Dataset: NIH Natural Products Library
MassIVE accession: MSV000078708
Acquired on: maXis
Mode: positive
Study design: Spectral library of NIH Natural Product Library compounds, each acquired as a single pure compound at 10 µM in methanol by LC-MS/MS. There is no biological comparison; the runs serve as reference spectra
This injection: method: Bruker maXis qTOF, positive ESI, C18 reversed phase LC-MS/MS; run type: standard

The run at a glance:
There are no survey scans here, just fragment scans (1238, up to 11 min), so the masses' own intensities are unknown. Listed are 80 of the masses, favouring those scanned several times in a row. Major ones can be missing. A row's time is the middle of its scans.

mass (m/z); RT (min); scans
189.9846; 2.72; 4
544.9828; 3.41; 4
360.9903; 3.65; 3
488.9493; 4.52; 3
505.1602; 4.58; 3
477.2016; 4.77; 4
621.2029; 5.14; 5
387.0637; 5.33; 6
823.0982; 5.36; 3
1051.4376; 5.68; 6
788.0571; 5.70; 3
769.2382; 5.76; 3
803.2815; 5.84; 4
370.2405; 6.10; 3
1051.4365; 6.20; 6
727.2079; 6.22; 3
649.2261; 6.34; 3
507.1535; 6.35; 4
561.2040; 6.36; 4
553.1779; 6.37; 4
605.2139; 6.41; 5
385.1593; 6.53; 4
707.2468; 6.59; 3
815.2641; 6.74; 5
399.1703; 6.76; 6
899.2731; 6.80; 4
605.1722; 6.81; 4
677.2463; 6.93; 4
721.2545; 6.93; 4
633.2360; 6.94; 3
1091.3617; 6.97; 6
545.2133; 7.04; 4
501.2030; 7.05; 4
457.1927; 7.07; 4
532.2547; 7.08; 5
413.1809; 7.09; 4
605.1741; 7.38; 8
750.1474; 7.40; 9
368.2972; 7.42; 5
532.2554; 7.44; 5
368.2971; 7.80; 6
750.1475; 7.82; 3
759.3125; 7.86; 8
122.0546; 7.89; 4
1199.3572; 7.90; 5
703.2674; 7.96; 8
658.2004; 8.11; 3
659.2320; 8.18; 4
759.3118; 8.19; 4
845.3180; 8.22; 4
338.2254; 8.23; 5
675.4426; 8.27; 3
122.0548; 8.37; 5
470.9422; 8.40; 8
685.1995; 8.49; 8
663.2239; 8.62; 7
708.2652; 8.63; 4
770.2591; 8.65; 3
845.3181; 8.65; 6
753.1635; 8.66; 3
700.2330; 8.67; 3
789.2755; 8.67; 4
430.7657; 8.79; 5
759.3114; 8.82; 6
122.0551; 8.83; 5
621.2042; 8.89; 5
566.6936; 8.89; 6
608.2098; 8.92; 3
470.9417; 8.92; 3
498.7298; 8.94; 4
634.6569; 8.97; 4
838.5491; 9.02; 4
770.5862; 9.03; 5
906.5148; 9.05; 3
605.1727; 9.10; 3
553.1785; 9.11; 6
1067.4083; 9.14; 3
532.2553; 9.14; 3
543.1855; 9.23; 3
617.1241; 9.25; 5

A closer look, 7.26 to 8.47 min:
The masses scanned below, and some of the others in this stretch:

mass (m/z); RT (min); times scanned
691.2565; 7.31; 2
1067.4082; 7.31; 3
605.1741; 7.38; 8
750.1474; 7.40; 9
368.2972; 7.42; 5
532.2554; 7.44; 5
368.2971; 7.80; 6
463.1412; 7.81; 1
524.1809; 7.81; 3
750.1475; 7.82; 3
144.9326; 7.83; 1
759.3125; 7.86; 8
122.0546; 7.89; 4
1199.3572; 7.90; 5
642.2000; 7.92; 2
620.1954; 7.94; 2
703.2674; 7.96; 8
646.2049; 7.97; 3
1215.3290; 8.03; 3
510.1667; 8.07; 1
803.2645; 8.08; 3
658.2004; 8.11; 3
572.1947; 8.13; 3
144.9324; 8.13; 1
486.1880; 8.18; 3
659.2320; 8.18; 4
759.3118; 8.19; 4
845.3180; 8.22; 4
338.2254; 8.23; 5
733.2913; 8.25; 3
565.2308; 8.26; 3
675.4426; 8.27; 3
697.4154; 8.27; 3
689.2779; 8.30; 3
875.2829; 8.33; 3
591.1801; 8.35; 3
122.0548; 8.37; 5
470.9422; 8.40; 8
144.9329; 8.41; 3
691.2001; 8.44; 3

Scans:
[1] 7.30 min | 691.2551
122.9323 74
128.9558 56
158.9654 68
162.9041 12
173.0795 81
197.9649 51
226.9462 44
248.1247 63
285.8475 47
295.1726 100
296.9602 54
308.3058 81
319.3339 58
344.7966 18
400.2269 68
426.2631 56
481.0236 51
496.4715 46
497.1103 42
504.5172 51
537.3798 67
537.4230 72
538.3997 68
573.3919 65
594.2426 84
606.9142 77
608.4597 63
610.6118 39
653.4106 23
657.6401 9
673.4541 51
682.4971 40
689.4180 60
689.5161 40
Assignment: Ion formula probably C32H44NaO15+.

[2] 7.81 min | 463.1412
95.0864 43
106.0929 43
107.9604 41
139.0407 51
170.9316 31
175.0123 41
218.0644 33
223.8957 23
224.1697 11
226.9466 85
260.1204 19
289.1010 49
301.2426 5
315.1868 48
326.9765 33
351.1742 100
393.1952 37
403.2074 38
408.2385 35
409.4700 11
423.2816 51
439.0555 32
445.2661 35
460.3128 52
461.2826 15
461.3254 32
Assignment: Neutral losses: C12H20O10 to 139.0407. Fragments with one fitting formula: 95.0864 C7H11+.

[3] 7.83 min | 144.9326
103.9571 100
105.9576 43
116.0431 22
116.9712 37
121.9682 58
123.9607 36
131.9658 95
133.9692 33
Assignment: Likely inorganic or metal-containing ion.

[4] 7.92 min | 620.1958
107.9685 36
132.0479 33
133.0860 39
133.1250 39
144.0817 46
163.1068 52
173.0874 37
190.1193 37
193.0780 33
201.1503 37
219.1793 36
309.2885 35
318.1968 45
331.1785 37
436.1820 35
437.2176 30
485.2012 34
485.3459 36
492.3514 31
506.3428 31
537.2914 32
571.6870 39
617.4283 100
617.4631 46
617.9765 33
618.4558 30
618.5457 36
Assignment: Ion formula probably C27H35NNaO14+. This ion alone may not settle the call.

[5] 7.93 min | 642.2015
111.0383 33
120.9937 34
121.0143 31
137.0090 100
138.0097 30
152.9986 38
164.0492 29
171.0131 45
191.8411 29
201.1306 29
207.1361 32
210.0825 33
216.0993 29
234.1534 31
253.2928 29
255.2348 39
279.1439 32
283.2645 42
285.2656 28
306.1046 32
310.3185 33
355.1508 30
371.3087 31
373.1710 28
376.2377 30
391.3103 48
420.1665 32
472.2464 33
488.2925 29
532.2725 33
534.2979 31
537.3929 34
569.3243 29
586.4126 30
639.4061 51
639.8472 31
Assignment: Ion formula probably C28H36NO16+. A better scan would help confirm this.

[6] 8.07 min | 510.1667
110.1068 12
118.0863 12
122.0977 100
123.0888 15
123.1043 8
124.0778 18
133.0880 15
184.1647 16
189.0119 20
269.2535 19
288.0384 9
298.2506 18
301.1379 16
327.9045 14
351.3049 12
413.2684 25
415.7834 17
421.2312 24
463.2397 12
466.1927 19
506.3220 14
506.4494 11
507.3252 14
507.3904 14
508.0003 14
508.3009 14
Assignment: Fragments with one fitting formula: 124.0778 C7H10NO+, 122.0977 C8H12N+, 118.0863 C5H12NO2+.

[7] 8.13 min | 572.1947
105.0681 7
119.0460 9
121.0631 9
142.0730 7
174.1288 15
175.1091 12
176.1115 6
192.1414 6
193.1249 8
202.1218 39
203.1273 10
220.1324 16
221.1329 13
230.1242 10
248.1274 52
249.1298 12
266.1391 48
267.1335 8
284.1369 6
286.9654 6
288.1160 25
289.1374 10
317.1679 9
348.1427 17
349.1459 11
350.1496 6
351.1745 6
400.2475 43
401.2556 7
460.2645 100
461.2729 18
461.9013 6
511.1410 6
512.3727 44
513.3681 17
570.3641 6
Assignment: Ion formula probably C25H34NO14+. A better scan would help confirm this.
Peaks:
- 174.1288 C12H16N+
- 193.1249 C12H17O2+
- 202.1218 C13H16NO+
- 220.1324 C13H18NO2+
- 221.1329 C17H17+
- 248.1274 C14H18NO3+
- 266.1391 C14H20NO4+
- 284.1369 C10H22NO8+
- 349.1459 C22H21O4+
- 511.1410 C23H27O13+

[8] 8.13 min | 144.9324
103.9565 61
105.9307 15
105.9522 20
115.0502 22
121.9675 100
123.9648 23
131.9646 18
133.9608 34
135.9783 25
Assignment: Likely inorganic or metal-containing ion.

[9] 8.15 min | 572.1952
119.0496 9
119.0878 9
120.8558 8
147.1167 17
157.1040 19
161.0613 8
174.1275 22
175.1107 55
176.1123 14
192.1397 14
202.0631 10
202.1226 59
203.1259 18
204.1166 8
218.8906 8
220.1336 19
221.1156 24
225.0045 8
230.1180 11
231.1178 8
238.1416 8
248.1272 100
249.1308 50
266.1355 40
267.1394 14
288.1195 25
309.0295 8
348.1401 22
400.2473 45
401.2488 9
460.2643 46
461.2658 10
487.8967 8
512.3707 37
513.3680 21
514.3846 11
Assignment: Ion formula probably C25H34NO14+. A better scan would help confirm this.
Peaks:
- 119.0496 C8H7O+
- 147.1167 C11H15+
- 161.0613 C10H9O2+
- 174.1275 C12H16N+
- 175.1107 C12H15O+
- 192.1397 C12H18NO+
- 202.1226 C13H16NO+
- 220.1336 C13H18NO2+
- 221.1156 C13H17O3+
- 225.0045 C9H5O7+
- 230.1180 C14H16NO2+
- 231.1178 C18H15+
- 248.1272 C14H18NO3+

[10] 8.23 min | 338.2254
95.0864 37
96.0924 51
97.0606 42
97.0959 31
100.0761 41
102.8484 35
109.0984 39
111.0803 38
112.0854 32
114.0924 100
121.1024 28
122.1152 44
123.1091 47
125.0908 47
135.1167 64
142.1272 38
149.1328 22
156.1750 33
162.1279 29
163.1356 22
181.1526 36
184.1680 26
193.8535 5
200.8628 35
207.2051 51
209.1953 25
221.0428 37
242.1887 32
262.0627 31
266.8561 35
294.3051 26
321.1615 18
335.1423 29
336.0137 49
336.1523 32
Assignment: Fragments with one fitting formula: 156.1750 C10H22N+, 121.1024 C9H13+, 95.0864 C7H11+.

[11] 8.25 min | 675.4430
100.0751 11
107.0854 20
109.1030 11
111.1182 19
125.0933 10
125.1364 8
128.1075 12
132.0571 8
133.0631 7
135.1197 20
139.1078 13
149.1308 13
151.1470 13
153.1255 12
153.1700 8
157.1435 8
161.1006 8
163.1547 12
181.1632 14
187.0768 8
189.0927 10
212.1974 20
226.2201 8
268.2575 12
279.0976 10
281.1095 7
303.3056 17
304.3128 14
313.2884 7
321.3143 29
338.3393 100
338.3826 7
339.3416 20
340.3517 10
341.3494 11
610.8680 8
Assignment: Fragments with one fitting formula: 163.1547 C6H19N4O+, 157.1435 C7H17N4+, 111.1182 C8H15+, 109.1030 C8H13+.

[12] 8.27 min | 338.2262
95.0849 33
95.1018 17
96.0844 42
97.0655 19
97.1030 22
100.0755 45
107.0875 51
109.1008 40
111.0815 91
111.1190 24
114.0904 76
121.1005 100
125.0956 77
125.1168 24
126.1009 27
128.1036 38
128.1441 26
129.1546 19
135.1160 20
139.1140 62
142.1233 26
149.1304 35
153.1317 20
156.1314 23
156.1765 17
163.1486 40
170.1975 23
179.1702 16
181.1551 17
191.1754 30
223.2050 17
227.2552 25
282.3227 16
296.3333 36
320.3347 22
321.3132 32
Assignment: Candidate ion formulas, none certain: C14H32N3O6+, score 0.09. Fragments with one fitting formula: 156.1765 C10H22N+, 139.1140 C9H15O+, 128.1441 C8H18N+, 111.1190 C8H15+, 107.0875 C8H11+, 97.1030 C7H13+.

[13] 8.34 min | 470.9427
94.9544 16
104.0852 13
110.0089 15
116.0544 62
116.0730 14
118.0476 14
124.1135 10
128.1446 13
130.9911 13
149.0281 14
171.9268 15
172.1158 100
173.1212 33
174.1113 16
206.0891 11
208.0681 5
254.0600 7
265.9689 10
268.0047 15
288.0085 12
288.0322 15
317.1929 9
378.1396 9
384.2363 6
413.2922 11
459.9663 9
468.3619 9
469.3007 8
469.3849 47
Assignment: Fragments with one fitting formula: 128.1446 C8H18N+, 124.1135 C8H14N+.

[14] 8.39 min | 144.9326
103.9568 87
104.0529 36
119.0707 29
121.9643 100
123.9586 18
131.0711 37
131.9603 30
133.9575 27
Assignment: Likely inorganic or metal-containing ion.

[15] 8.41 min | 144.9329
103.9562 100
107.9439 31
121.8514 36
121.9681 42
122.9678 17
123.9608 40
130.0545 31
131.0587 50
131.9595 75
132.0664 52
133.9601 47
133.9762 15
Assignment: Likely inorganic or metal-containing ion. A better scan would help confirm this.

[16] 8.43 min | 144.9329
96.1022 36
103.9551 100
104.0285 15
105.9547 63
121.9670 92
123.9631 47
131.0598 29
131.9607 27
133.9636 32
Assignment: Likely inorganic or metal-containing ion.

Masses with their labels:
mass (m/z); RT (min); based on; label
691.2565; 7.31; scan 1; tentatively C32H44NaO15+
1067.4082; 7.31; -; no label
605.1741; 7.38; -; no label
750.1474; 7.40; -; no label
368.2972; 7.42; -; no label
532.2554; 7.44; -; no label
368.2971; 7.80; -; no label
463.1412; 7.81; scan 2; no label
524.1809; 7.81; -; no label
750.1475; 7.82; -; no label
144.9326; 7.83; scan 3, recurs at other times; probably an inorganic or metal-containing ion (perhaps background, or a peak's tail)
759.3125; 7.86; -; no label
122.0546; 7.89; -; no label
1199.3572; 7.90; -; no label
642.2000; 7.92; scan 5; tentatively C28H36NO16+
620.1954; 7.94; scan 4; tentatively C27H35NNaO14+
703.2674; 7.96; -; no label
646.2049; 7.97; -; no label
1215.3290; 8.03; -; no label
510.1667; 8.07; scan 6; no label
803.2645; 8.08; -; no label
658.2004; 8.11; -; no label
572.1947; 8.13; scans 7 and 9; tentatively C25H34NO14+
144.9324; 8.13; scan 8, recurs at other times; probably an inorganic or metal-containing ion (perhaps background, or a peak's tail)
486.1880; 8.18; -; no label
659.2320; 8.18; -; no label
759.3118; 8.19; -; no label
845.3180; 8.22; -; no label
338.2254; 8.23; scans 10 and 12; no label
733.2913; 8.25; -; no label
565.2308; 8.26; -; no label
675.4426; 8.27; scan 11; no label
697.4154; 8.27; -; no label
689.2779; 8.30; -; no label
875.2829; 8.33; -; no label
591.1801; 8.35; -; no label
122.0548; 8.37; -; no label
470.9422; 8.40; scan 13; no label
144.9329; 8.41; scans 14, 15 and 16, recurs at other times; probably an inorganic or metal-containing ion (perhaps background, or a peak's tail)
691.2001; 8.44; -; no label